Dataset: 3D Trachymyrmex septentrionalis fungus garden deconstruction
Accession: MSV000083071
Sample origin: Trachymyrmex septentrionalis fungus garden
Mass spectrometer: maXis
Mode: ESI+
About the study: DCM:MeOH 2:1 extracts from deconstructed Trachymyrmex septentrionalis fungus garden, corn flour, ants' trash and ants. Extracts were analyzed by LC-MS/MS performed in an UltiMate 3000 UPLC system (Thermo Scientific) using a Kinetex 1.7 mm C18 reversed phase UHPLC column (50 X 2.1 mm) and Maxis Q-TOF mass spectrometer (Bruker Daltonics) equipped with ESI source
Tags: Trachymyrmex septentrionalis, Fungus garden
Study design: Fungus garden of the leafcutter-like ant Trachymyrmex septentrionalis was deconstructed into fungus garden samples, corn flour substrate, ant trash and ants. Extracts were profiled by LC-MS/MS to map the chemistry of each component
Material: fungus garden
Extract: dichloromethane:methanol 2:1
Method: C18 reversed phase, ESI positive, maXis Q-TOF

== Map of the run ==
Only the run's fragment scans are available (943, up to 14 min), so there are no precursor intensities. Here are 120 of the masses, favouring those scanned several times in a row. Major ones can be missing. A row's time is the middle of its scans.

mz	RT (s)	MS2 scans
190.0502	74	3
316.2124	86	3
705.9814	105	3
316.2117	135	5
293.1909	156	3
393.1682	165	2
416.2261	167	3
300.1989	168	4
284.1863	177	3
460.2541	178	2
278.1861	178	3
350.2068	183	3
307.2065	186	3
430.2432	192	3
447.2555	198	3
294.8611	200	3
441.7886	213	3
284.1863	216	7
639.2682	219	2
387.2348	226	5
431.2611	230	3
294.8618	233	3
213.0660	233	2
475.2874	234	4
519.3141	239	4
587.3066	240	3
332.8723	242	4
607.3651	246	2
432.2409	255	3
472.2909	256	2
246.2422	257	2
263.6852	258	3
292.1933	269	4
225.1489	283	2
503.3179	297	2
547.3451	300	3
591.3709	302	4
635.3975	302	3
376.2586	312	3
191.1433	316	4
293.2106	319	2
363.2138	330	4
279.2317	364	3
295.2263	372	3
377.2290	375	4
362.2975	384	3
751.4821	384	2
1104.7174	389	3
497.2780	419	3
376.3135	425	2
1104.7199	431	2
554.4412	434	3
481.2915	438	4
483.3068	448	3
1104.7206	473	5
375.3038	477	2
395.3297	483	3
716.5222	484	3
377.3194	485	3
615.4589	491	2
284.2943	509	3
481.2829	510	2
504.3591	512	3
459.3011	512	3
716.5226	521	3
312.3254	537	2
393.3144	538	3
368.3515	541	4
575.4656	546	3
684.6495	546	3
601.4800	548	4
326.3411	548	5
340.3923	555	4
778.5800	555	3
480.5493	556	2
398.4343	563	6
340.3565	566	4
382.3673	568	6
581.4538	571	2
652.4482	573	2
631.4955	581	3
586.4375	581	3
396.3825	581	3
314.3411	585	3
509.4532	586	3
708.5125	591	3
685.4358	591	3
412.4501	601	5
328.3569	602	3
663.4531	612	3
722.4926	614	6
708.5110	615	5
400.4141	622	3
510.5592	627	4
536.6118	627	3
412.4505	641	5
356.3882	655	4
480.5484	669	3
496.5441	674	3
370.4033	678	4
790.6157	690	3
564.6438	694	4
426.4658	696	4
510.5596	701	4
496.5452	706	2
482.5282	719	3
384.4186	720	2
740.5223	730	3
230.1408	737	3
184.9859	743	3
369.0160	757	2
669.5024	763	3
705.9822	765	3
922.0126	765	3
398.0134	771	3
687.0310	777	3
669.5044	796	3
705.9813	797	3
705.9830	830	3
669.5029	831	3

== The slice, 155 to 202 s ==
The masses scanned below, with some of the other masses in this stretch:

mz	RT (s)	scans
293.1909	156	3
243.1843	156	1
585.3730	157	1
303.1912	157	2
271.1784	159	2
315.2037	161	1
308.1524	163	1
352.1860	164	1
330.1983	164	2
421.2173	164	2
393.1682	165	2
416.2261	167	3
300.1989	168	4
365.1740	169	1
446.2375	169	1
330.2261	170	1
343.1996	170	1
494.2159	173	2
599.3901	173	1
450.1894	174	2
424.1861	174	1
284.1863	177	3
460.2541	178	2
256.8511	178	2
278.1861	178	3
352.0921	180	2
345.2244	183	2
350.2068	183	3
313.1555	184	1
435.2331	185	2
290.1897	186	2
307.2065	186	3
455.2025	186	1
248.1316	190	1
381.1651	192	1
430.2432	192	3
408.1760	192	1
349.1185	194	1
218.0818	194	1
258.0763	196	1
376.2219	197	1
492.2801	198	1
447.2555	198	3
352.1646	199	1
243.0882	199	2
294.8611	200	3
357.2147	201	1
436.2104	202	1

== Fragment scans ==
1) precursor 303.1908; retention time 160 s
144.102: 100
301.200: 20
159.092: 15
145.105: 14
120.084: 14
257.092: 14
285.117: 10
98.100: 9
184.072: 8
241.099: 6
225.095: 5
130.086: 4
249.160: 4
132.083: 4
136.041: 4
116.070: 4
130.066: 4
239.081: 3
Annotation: Ion C14H27N2O5+, likely [M+H]+ of C14H26N2O5; structure open. A better scan would help confirm this.
Assigned peaks: m/z 130.086 C6H12NO2+; m/z 144.102 C7H14NO2+; m/z 159.092 C10H11N2+

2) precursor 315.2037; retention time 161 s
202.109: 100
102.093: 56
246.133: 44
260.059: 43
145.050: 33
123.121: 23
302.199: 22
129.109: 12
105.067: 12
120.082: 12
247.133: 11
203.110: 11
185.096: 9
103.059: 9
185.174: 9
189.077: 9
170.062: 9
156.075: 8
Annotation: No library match. No confident formula. Low-mass fragments fit 120.082 C8H10N+.

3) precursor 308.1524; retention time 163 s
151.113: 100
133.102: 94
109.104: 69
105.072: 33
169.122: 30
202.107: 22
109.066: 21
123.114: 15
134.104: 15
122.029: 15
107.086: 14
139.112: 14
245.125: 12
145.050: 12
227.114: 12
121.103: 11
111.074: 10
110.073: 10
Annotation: Ion C13H26NO5S+, likely [M+H]+ of C13H25NO5S; structure open. Likely class: Carboxylic acids and derivatives.
Chance of each structure for C13H25NO5S [M+H]+: NC(CSC(CCCCCCCO)CC(=O)O)C(=O)O (in silico): 0.10; other: 0.90
Assigned peaks: m/z 107.086 C8H11+; m/z 109.066 C7H9O+; m/z 133.102 C10H13+; m/z 139.112 C9H15O+; m/z 145.050 C6H9O4+; m/z 151.113 C10H15O+; m/z 169.122 C10H17O2+; m/z 202.107 C9H16NO4+

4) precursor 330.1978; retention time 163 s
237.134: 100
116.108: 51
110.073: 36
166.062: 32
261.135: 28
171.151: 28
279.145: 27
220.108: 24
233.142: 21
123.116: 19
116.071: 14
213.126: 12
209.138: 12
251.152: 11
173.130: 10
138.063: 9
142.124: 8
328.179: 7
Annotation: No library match. No confident formula. Low-mass fragments fit 171.151 C9H19N2O+, 116.108 C6H14NO+, 116.071 C5H10NO2+.

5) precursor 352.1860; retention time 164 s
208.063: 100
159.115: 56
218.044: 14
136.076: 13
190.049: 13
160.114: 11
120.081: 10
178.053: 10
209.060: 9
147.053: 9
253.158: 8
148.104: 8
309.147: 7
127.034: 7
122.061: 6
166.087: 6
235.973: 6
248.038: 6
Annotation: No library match. No confident formula. Low-mass fragments fit 122.061 C7H8NO+, 120.081 C8H10N+.

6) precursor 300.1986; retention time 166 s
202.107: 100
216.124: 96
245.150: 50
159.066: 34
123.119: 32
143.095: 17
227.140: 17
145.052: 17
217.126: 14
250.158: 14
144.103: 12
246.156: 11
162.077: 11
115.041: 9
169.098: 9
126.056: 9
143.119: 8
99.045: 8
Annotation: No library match. No confident formula. Low-mass fragments fit 144.103 C7H14NO2+, 126.056 C6H8NO2+, 99.045 C5H7O2+.

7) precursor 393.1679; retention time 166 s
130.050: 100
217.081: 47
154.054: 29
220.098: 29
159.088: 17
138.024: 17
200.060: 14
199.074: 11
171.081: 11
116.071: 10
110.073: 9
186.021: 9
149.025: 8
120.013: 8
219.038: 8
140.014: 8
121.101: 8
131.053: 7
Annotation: Ion C16H29N2O7S+, likely [M+H]+ of C16H28N2O7S; structure open. A better scan would help confirm this.
Assigned peaks: m/z 116.071 C5H10NO2+; m/z 120.013 C3H6NO2S+; m/z 121.101 C9H13+; m/z 130.050 C5H8NO3+; m/z 138.024 C6H6N2S+•; m/z 154.054 C4H12NO3S+; m/z 171.081 C12H11O+; m/z 200.060 C5H14NO5S+; m/z 217.081 C8H13N2O5+

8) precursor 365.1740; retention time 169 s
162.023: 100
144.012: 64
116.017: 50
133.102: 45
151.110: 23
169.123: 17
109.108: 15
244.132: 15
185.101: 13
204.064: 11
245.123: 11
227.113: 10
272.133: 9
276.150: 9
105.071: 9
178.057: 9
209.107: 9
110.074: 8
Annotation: Tentative composition C15H29N2O6S+.
Assigned peaks: m/z 105.071 C8H9+; m/z 116.017 C4H6NOS+; m/z 133.102 C10H13+; m/z 144.012 C5H6NO2S+; m/z 162.023 C5H8NO3S+; m/z 169.123 C10H17O2+; m/z 185.101 C10H17OS+; m/z 245.123 C12H21O3S+; m/z 272.133 C13H22NO3S+ (C2H7NO3 lost)

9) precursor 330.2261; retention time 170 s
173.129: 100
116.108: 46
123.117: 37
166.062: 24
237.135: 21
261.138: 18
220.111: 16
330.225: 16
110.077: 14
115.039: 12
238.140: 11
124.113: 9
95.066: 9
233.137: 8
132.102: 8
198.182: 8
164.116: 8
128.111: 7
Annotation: Tentative composition C17H32NO5+. A better scan would help confirm this. Some main peaks are unassigned, so the spectrum may be mixed.

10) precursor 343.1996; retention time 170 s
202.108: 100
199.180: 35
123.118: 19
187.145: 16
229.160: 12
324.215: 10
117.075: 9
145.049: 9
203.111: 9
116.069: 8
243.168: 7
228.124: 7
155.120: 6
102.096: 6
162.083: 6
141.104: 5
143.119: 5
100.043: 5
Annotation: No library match. No confident formula. Low-mass fragments fit 143.119 C7H15N2O+, 141.104 C7H13N2O+, 123.118 C9H15+.

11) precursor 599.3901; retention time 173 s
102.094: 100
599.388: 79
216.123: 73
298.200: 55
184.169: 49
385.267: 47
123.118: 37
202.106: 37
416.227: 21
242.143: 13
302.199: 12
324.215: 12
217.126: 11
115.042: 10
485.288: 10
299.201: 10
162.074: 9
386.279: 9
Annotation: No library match. No confident formula. Low-mass fragments fit 123.118 C9H15+.

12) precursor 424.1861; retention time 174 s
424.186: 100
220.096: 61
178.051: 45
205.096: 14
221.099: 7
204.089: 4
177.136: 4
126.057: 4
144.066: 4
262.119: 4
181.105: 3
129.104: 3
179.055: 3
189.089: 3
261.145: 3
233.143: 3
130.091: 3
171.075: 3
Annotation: Ion C23H26N3O5+, likely [M+H]+ of C23H25N3O5; structure open.
Assigned peaks: m/z 144.066 C6H10NO3+; m/z 178.051 C9H8NO3+; m/z 189.089 C7H13N2O4+; m/z 220.096 C12H14NO3+; m/z 262.119 C13H16N3O3+; m/z 424.186 C23H26N3O5+ (precursor)

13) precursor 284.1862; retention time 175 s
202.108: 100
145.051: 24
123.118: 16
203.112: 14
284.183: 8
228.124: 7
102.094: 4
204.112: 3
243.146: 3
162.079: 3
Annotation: Tentative composition C15H26NO4+. A better scan would help confirm this.
Assigned peaks: m/z 123.118 C9H15+; m/z 145.051 C6H9O4+; m/z 202.108 C9H16NO4+ (C6H10 lost); m/z 228.124 C11H18NO4+ (C4H8 lost)

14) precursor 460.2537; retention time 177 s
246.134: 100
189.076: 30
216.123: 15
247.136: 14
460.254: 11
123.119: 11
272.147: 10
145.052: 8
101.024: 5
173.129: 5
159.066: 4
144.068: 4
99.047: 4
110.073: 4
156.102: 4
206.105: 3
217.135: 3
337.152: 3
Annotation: Ion C22H38NO9+, likely [M+H]+ of C22H37NO9; structure open. A better scan would help confirm this.
Chance of each structure for C22H37NO9 [M+H]+: COC(=O)CCC(=O)OC1CC(C)(C)N(CCOC(=O)CCC(=O)OCCO)C(C)(C)C1 (in silico): 0.15; other: 0.85
Assigned peaks: m/z 101.024 C4H5O3+; m/z 159.066 C7H11O4+; m/z 189.076 C8H13O5+; m/z 216.123 C10H18NO4+; m/z 246.134 C11H20NO5+; m/z 460.254 C22H38NO9+ (precursor)

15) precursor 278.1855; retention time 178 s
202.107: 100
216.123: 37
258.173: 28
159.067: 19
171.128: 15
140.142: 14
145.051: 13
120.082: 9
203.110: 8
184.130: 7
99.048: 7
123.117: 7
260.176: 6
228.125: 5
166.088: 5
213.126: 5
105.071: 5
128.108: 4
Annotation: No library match. No confident formula. Low-mass fragments fit 123.117 C9H15+, 120.082 C8H10N+.

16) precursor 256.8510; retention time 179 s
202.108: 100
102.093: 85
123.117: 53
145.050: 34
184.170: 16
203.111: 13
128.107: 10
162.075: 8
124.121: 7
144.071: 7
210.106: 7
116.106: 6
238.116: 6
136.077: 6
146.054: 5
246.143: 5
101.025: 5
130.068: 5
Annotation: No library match. No confident formula.

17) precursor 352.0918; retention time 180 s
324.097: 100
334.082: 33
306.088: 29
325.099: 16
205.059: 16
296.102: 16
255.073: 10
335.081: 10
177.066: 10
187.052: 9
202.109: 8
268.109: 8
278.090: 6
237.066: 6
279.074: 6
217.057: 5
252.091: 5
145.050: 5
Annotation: Ion C18H14N3O5+, likely [M+H]+ of C18H13N3O5; structure open.
Assigned peaks: m/z 177.066 C9H9N2O2+; m/z 237.066 C14H9N2O2+; m/z 268.109 C15H14N3O2+ (C3O3 lost); m/z 296.102 C16H14N3O3+ (C2O2 lost); m/z 306.088 C17H12N3O3+ (CH2O2 lost); m/z 324.097 C17H14N3O4+ (CO lost); m/z 334.082 C18H12N3O4+ (H2O lost)

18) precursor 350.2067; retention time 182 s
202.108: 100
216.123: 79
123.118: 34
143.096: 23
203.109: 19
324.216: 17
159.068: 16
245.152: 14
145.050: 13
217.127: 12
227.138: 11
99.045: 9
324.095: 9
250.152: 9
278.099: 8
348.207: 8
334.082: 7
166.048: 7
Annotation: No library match. Candidate ion formulas, none certain: C18H28N3O4+ 0.26. Low-mass fragments fit 123.118 C9H15+, 99.045 C5H7O2+.

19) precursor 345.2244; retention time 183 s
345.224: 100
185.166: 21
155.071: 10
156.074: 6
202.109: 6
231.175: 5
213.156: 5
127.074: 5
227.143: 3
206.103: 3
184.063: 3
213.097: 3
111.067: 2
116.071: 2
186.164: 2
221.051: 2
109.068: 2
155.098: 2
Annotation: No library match. No confident formula. Low-mass fragments fit 116.071 C5H10NO2+.

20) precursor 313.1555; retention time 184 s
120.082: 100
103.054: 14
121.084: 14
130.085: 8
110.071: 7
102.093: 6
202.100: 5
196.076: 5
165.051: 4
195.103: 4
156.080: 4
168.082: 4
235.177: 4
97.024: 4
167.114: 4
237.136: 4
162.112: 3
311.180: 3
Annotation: Tentatively Phe-Phe, NC(Cc1ccccc1)C(=O)NC(Cc1ccccc1)C(=O)O or a related isomer (C18H20N2O3, [M+H]+). Likely class: Carboxylic acids and derivatives.
Assigned peaks: m/z 102.093 C5H12NO+; m/z 103.054 C8H7+; m/z 120.082 C8H10N+; m/z 195.103 C11H15O3+; m/z 196.076 C13H10NO+

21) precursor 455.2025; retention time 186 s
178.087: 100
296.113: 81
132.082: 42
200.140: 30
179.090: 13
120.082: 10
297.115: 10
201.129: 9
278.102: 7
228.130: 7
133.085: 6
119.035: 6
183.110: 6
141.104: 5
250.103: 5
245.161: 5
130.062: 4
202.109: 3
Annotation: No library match. No confident formula. Low-mass fragments fit 132.082 C9H10N+, 120.082 C8H10N+.

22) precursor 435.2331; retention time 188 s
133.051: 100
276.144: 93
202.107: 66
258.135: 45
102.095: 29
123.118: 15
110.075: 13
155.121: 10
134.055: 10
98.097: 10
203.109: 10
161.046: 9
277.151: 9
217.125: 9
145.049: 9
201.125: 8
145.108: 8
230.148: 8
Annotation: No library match. No confident formula. Low-mass fragments fit 145.108 C5H13N4O+, 123.118 C9H15+, 98.097 C6H12N+.

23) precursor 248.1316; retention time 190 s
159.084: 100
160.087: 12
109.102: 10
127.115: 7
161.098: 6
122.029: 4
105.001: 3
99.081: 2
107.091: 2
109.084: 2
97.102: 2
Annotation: Composition C11H22NO3S+; not identified further. Likely class: Carboxylic acids and derivatives.
Assigned peaks: m/z 109.102 C8H13+; m/z 159.084 C8H15OS+ (C3H7NO2 lost)

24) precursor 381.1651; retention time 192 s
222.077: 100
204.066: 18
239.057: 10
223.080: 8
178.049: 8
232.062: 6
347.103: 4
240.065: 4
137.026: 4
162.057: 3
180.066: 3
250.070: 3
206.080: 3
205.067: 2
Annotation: Ion C18H25N2O7+, likely [M+H]+ of C18H24N2O7; structure open. Likely class: Carboxylic acids and derivatives.
Assigned peaks: m/z 178.049 C9H8NO3+; m/z 204.066 C11H10NO3+; m/z 222.077 C11H12NO4+; m/z 232.062 C12H10NO4+; m/z 239.057 C11H11O6+

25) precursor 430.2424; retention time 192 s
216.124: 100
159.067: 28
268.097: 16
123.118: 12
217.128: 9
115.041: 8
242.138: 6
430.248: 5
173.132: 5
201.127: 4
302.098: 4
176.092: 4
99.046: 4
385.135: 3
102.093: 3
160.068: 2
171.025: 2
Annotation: Tentatively COC(=O)CCC(=O)OCCN1C(C)(C)CC(OC(=O)CCC(=O)OC)CC1(C)C (C21H35NO8, [M+H]+). A better scan would help confirm this.
Chance of each structure for C21H35NO8 [M+H]+: COC(=O)CCC(=O)OCCN1C(C)(C)CC(OC(=O)CCC(=O)OC)CC1(C)C: 0.62; other: 0.38
Assigned peaks: m/z 123.118 C9H15+; m/z 159.067 C7H11O4+; m/z 216.124 C10H18NO4+; m/z 430.248 C21H36NO8+ (precursor)

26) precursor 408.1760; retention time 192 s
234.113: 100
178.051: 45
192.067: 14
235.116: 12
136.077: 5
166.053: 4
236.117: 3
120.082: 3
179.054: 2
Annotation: Ion C19H26N3O7+, likely [M+H]+ of C19H25N3O7; structure open. Likely class: Carboxylic acids and derivatives.
Chance of each structure for C19H25N3O7 [M+H]+: CC(C)CC(C(=O)NC(CCC(N)=O)C(=O)O)N1Cc2c(O)cc(O)cc2C1=O (in silico): 0.12; CCC(C)C(C(=O)NC(CCC(N)=O)C(=O)O)N1Cc2c(O)cc(O)cc2C1=O (in silico): 0.03; other: 0.85
Assigned peaks: m/z 136.077 C8H10NO+; m/z 178.051 C9H8NO3+; m/z 192.067 C10H10NO3+; m/z 234.113 C13H16NO3+

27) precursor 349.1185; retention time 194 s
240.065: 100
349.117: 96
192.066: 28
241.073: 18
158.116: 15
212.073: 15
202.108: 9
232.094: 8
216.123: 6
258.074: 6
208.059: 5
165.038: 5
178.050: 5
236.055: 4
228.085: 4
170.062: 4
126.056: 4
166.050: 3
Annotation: Tentative composition C20H17N2O4+.
Chance of each structure for C20H16N2O4 [M+H]+: bis(4-aminophenyl) benzene-1,4-dicarboxylate, Nc1ccc(OC(=O)c2ccc(C(=O)Oc3ccc(N)cc3)cc2)cc1: 0.41; other: 0.59
Assigned peaks: m/z 178.050 C9H8NO3+; m/z 192.066 C10H10NO3+; m/z 240.065 C14H10NO3+; m/z 241.073 C14H11NO3+•; m/z 349.117 C20H17N2O4+ (precursor)

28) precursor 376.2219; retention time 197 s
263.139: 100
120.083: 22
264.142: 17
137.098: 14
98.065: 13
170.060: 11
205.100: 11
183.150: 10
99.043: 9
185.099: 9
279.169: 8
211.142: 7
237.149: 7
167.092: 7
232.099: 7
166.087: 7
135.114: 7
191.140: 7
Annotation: Ion C20H30N3O4+, likely [M+H]+ of C20H29N3O4; structure open.
Chance of each structure for C20H29N3O4 [M+H]+: Ile-Pro-Phe, CCC(C)C(N)C(=O)N1CCCC1C(=O)NC(Cc1ccccc1)C(=O)O: 0.38; Leu-Pro-Phe, CC(C)CC(N)C(=O)N1CCCC1C(=O)NC(Cc1ccccc1)C(=O)O: 0.19; other: 0.43
Assigned peaks: m/z 135.114 C5H15N2O2+; m/z 137.098 C9H13O+; m/z 166.087 C9H12NO2+; m/z 170.060 C11H8NO+; m/z 183.150 C10H19N2O+; m/z 191.140 C8H19N2O3+; m/z 232.099 C13H14NO3+; m/z 237.149 C14H21O3+; m/z 263.139 C14H19N2O3+

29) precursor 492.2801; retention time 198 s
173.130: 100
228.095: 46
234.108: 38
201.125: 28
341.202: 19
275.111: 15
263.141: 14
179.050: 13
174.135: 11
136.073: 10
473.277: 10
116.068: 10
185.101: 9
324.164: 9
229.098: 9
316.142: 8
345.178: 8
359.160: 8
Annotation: Tentative composition C24H38N5O6+. This spectrum alone may not be enough to confirm it.
Assigned peaks: m/z 136.073 C3H10N3O3+; m/z 173.130 C8H17N2O2+; m/z 179.050 C13H7O+; m/z 201.125 C9H17N2O3+; m/z 234.108 C8H16N3O5+; m/z 263.141 C14H19N2O3+; m/z 275.111 C10H17N3O6+•; m/z 316.142 C15H18N5O3+; m/z 345.178 C14H25N4O6+; m/z 359.160 C19H23N2O5+

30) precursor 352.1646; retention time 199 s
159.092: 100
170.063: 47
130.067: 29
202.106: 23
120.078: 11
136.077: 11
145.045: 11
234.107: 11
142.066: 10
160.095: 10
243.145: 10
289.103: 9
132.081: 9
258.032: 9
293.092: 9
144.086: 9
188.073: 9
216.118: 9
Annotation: Tentatively Trp-Phe, NC(Cc1c[nH]c2ccccc12)C(=O)NC(Cc1ccccc1)C(=O)O or a related isomer (C20H21N3O3, [M+H]+). Likely class: Carboxylic acids and derivatives.
Chance of each structure for C20H21N3O3 [M+H]+: Trp-Phe, NC(Cc1c[nH]c2ccccc12)C(=O)NC(Cc1ccccc1)C(=O)O: 0.21; H-phe-trp-oh, NC(Cc1ccccc1)C(=O)NC(Cc1c[nH]c2ccccc12)C(=O)O: 0.03; other: 0.76
Assigned peaks: m/z 120.078 C3H10N3O2+; m/z 132.081 C9H10N+; m/z 136.077 C8H10NO+; m/z 142.066 C10H8N+; m/z 159.092 C10H11N2+; m/z 293.092 C17H13N2O3+ (C3H9N lost)

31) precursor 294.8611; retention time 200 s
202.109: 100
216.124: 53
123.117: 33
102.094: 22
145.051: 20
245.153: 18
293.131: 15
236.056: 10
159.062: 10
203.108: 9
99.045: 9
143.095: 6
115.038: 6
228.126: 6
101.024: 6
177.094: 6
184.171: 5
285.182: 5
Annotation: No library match. No confident formula.

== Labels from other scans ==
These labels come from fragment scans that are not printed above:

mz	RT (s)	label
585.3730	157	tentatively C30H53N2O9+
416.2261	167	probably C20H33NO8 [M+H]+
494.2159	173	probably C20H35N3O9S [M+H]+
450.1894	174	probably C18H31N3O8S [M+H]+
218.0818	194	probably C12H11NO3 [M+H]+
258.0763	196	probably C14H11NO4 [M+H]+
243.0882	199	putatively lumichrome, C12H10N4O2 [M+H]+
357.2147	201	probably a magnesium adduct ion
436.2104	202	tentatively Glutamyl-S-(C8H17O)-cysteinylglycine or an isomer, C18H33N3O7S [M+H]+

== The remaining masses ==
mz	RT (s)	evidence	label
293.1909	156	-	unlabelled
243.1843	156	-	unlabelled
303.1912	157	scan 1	probably C14H26N2O5 [M+H]+
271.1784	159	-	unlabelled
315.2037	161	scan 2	unlabelled
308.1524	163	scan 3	probably C13H25NO5S [M+H]+
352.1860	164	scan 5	unlabelled
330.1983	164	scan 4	unlabelled
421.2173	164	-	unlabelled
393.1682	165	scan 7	probably C16H28N2O7S [M+H]+
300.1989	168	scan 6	unlabelled
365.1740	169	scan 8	tentatively C15H29N2O6S+
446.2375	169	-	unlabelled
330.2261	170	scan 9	tentatively C17H32NO5+ (the spectrum may be mixed)
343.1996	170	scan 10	unlabelled
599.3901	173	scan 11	unlabelled
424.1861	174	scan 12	probably C23H25N3O5 [M+H]+
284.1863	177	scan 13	tentatively C15H26NO4+
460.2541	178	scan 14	probably C22H37NO9 [M+H]+
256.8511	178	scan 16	unlabelled
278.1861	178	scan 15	unlabelled
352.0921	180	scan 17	probably C18H13N3O5 [M+H]+
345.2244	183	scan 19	unlabelled
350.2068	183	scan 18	unlabelled
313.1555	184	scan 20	tentatively Phe-Phe or an isomer, C18H20N2O3 [M+H]+
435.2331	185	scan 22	unlabelled
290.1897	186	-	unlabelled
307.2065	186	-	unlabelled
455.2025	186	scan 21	unlabelled
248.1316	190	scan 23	C11H22NO3S+
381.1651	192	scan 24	probably C18H24N2O7 [M+H]+
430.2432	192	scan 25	tentatively COC(=O)CCC(=O)OCCN1C(C)(C)CC(OC(=O)CCC(=O)OC)CC1(C)C, C21H35NO8 [M+H]+, usually a lab contaminant
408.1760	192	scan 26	probably C19H25N3O7 [M+H]+
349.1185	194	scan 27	tentatively C20H17N2O4+
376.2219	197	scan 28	probably C20H29N3O4 [M+H]+
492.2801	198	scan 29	tentatively C24H38N5O6+
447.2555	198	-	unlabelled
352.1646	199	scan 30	tentatively Trp-Phe or an isomer, C20H21N3O3 [M+H]+
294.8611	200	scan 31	unlabelled